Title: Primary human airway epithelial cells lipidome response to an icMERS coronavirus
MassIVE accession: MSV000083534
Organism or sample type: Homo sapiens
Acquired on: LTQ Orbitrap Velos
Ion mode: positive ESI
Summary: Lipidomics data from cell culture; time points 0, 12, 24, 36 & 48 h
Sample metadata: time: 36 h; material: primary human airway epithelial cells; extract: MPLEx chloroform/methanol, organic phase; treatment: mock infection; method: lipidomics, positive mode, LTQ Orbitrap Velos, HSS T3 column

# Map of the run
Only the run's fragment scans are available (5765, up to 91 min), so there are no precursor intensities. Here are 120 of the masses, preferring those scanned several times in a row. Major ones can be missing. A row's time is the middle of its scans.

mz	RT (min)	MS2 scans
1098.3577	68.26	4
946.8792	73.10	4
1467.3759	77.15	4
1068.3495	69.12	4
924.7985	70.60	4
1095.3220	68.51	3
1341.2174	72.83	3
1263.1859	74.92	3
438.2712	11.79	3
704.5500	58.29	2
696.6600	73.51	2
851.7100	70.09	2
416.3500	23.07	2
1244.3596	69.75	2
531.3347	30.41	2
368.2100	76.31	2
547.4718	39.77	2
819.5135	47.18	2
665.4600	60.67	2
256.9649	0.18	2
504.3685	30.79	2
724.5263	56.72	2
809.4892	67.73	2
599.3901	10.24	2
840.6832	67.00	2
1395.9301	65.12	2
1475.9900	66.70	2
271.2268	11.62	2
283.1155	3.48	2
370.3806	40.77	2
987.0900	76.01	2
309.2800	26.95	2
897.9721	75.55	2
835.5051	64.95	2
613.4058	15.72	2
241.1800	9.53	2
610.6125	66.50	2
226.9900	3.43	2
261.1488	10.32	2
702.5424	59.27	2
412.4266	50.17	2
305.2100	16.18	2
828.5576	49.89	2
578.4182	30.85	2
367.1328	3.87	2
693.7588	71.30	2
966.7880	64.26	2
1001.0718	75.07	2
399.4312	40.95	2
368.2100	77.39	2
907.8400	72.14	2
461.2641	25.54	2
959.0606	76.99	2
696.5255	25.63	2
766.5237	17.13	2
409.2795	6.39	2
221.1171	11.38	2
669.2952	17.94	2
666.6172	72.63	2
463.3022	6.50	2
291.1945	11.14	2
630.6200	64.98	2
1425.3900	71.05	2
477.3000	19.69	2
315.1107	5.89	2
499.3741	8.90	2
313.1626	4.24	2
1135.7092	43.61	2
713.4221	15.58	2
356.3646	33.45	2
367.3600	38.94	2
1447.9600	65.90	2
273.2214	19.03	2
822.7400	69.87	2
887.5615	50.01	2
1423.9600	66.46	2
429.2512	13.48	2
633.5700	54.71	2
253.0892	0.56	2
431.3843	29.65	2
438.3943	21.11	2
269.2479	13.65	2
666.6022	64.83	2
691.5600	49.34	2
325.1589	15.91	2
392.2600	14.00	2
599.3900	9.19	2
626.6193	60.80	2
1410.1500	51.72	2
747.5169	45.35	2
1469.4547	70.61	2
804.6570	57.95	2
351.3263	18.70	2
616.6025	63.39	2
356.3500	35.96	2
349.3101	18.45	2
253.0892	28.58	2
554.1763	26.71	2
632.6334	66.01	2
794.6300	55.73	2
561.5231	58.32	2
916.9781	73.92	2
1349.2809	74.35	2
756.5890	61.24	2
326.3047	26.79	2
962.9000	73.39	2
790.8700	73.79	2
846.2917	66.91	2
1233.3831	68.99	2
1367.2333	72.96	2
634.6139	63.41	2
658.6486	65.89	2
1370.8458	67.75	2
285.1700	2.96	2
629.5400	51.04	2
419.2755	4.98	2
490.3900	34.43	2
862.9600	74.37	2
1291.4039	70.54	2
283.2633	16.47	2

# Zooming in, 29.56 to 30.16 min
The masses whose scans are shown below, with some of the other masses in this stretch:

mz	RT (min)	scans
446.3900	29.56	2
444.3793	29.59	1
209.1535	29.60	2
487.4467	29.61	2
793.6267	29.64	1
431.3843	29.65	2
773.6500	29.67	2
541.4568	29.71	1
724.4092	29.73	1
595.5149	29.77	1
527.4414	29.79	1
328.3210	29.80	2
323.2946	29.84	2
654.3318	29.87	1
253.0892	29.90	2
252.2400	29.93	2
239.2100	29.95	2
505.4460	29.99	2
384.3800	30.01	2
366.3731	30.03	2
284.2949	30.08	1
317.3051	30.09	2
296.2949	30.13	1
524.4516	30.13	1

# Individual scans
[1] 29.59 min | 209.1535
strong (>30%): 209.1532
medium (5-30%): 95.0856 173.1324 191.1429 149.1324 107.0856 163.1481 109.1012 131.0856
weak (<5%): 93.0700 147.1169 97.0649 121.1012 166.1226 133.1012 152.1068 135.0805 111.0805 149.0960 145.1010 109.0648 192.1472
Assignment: The ion is C13H21O2+. (p = 1.00).
Fragment ions: 93.0700 C7H9+ | 95.0856 C7H11+ | 97.0649 C6H9O+ | 107.0856 C8H11+ | 109.0648 C7H9O+ | 109.1012 C8H13+ | 111.0805 C7H11O+ | 121.1012 C9H13+ | 131.0856 C10H11+ | 133.1012 C10H13+ | 135.0805 C9H11O+ | 145.1010 C11H13+ | 147.1169 C11H15+ | 149.0960 C10H13O+ | 149.1324 C11H17+ | 163.1481 C12H19+ | 173.1324 C13H17+ | 191.1429 C13H19O+ | 209.1532 C13H21O2+ (precursor)

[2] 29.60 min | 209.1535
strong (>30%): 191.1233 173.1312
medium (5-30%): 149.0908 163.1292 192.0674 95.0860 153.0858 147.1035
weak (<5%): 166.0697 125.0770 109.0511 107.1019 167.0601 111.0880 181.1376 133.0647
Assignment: Tentative composition C13H21O2+. Much of the strong signal is not assigned to this ion.

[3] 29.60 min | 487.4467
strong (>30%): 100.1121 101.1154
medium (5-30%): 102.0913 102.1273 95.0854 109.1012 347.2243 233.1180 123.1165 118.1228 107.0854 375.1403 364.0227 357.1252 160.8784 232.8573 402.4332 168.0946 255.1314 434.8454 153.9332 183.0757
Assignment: Low-mass fragments fit 123.1165 C9H15+, 118.1228 C6H16NO+, 109.1012 C8H13+, 107.0854 C8H11+, 102.1273 C6H16N+, 100.1121 C6H14N+, 95.0854 C7H11+. No formula scored well. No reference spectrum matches.

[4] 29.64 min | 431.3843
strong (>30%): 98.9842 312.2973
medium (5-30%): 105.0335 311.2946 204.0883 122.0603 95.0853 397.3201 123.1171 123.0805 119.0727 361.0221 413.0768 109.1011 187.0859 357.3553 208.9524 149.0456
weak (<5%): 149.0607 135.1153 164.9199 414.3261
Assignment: Low-mass fragments fit 123.1171 C9H15+, 109.1011 C8H13+, 95.0853 C7H11+. No formula scored well. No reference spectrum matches.

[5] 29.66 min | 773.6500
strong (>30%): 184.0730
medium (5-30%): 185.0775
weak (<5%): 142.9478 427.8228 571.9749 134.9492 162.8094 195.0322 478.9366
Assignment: Fragments are those of a sphingomyelin. Mass fits SM 39:1;O2, C44H89N2O6P, as [M+H]+.
Fragment ions: 184.0730 C5H15NO4P+

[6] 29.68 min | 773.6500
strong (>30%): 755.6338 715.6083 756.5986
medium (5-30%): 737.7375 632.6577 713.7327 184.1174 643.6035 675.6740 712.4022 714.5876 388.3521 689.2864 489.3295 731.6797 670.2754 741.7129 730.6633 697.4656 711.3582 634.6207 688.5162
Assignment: Tentative composition C45H89O9+.

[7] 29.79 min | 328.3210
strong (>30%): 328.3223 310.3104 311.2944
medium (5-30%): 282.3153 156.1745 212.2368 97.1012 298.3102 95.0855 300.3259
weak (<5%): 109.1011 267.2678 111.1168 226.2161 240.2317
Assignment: [M+H]+ of C20H41NO2; probably NAE 18:0, CCCCCCCCCCCCCCCCCC(=O)NCCO or a near isomer. (p = 0.71). Likely class: Organonitrogen compounds.
Fragment ions: 95.0855 C7H11+ | 97.1012 C7H13+ | 109.1011 C8H13+ | 111.1168 C8H15+ | 156.1745 C10H22N+ | 212.2368 C14H30N+ | 267.2678 C18H35O+ | 282.3153 C19H40N+ | 298.3102 C19H40NO+ | 300.3259 C19H42NO+ | 310.3104 C20H40NO+ | 311.2944 C20H39O2+ | 328.3223 C20H42NO2+ (precursor)

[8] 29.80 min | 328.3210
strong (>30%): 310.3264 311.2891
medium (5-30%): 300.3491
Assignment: Tentative composition C20H42NO2+. Much of the strong signal is not assigned to this ion.

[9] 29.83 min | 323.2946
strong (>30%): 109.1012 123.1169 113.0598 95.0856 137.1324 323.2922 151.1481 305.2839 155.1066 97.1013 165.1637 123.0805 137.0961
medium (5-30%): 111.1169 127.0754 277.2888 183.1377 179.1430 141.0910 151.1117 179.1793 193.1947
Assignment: Likely formula C21H38O2 ([M+H]+, ion C21H39O2+). (p = 0.81).
Fragment ions: 95.0856 C7H11+ | 97.1013 C7H13+ | 109.1012 C8H13+ | 111.1169 C8H15+ | 113.0598 C6H9O2+ | 123.0805 C8H11O+ | 123.1169 C9H15+ | 127.0754 C7H11O2+ | 137.0961 C9H13O+ | 137.1324 C10H17+ | 141.0910 C8H13O2+ | 151.1117 C10H15O+ | 151.1481 C11H19+ | 155.1066 C9H15O2+ | 165.1637 C12H21+ | 179.1430 C12H19O+ | 179.1793 C13H23+ | 183.1377 C11H19O2+ | 193.1947 C14H25+ | 277.2888 C20H37+ | 305.2839 C21H37O+ | 323.2922 C21H39O2+ (precursor)

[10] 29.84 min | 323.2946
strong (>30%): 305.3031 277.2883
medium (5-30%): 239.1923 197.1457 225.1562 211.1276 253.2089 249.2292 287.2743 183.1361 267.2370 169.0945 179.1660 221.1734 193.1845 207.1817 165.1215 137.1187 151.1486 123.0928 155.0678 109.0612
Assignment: Tentative composition C21H39O2+. Much of the strong signal is not assigned to this ion.

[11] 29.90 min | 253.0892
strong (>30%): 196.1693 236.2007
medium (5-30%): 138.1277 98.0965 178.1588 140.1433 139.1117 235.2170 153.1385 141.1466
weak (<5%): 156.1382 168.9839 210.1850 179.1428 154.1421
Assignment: No formula scored well. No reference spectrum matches.

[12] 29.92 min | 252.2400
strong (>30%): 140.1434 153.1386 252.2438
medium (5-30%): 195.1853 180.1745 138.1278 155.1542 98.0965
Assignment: No formula scored well. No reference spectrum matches.

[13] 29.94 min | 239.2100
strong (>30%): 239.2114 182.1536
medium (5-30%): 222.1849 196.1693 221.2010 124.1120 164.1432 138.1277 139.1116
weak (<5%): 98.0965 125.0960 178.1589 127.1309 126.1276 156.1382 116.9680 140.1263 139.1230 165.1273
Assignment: The ion is C14H27N2O+. (p = 0.95).
Fragment ions: 98.0965 C6H12N+ | 124.1120 C8H14N+ | 125.0960 C8H13O+ | 126.1276 C8H16N+ | 138.1277 C9H16N+ | 139.1116 C9H15O+ | 164.1432 C11H18N+ | 178.1589 C12H20N+ | 182.1536 C11H20NO+ | 196.1693 C12H22NO+ | 221.2010 C14H25N2+ | 222.1849 C14H24NO+ | 239.2114 C14H27N2O+ (precursor)

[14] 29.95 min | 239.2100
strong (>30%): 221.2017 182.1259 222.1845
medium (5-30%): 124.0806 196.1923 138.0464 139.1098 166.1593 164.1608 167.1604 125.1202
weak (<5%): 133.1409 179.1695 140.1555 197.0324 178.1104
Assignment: The ion is C14H27N2O+. A better scan would help confirm this. (p = 0.93).
Fragment ions: 166.1593 C11H20N+ | 221.2017 C14H25N2+ | 222.1845 C14H24NO+

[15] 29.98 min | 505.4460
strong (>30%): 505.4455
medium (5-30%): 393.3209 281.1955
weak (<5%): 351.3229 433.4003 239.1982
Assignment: Formula candidates: C29H61O6+ 0.36. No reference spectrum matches.

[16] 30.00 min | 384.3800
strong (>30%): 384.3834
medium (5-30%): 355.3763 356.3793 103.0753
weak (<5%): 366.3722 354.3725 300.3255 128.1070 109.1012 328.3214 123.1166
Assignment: Tentative composition C24H50NO2+.

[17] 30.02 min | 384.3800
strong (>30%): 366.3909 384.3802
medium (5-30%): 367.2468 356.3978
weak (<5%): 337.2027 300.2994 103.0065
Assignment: Tentative composition C24H50NO2+. This ion alone may not settle the call. Much of the strong signal is not assigned to this ion.

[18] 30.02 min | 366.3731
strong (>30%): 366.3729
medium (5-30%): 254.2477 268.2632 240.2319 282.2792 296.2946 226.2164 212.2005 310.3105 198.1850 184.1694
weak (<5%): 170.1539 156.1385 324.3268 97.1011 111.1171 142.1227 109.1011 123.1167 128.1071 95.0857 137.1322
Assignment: The ion is C24H48NO+. (p = 1.00). Likely class: Fatty Acyls.
Fragment ions: 95.0857 C7H11+ | 97.1011 C7H13+ | 109.1011 C8H13+ | 111.1171 C8H15+ | 123.1167 C9H15+ | 128.1071 C7H14NO+ | 137.1322 C10H17+ | 142.1227 C8H16NO+ | 156.1385 C9H18NO+ | 170.1539 C10H20NO+ | 184.1694 C11H22NO+ | 198.1850 C12H24NO+ | 212.2005 C13H26NO+ | 226.2164 C14H28NO+ | 240.2319 C15H30NO+ | 254.2477 C16H32NO+ | 268.2632 C17H34NO+ | 282.2792 C18H36NO+ | 296.2946 C19H38NO+ | 310.3105 C20H40NO+ | 324.3268 C21H42NO+ | 366.3729 C24H48NO+ (precursor)

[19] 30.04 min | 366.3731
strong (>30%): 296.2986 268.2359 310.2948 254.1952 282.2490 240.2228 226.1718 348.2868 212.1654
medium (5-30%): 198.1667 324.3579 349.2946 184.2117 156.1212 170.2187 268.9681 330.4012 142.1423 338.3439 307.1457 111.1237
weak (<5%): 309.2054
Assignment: The ion is C24H48NO+. A better scan would help confirm this. Much of the strong signal is not assigned to this ion.

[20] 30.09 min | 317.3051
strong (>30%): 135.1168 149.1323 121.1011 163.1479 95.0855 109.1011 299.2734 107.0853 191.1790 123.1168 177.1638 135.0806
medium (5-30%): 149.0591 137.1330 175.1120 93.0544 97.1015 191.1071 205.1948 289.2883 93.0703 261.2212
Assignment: A weak lead: MG O-16:0, C19H40O3, [M+H]+. (p = 0.60).
Fragment ions: 93.0544 C3H9O3+ | 93.0703 C7H9+ | 95.0855 C7H11+ | 97.1015 C7H13+ | 107.0853 C8H11+ | 109.1011 C8H13+ | 121.1011 C9H13+ | 123.1168 C9H15+ | 135.1168 C10H15+ | 137.1330 C10H17+ | 149.1323 C11H17+ | 163.1479 C12H19+

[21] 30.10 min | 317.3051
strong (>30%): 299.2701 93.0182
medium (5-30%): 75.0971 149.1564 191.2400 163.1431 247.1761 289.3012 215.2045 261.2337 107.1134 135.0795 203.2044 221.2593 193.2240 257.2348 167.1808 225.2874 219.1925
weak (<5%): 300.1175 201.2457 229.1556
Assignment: The ion is C19H41O3+. A better scan would help confirm this. Much of the strong signal is not assigned to this ion.

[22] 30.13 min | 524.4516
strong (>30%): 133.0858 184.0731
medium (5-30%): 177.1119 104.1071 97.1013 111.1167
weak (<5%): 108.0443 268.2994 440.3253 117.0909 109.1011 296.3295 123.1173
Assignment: Low-mass fragments fit 111.1167 C8H15+, 104.1071 C5H14NO+, 97.1013 C7H13+. No formula scored well. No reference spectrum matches.

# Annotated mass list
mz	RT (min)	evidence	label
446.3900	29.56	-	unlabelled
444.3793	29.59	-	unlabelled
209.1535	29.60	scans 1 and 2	C13H21O2+
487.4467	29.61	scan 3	unlabelled
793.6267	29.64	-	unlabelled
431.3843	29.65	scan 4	unlabelled
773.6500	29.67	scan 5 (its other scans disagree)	SM 39:1;O2, C44H89N2O6P [M+H]+
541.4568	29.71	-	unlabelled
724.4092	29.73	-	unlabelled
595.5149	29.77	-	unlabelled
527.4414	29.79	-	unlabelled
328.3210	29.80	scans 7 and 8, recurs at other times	likely NAE 18:0 or an isomer, C20H41NO2 [M+H]+ (perhaps background, or a peak's tail)
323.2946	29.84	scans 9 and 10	probably C21H38O2 [M+H]+
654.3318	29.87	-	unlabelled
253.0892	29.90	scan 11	unlabelled
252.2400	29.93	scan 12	unlabelled
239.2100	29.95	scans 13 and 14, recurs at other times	C14H27N2O+ (perhaps background, or a peak's tail)
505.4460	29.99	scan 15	unlabelled
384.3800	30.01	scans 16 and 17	tentatively C24H50NO2+
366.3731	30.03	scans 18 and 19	C24H48NO+
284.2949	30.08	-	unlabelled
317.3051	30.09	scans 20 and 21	tentatively MG O-16:0, C19H40O3 [M+H]+
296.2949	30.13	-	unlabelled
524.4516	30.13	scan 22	unlabelled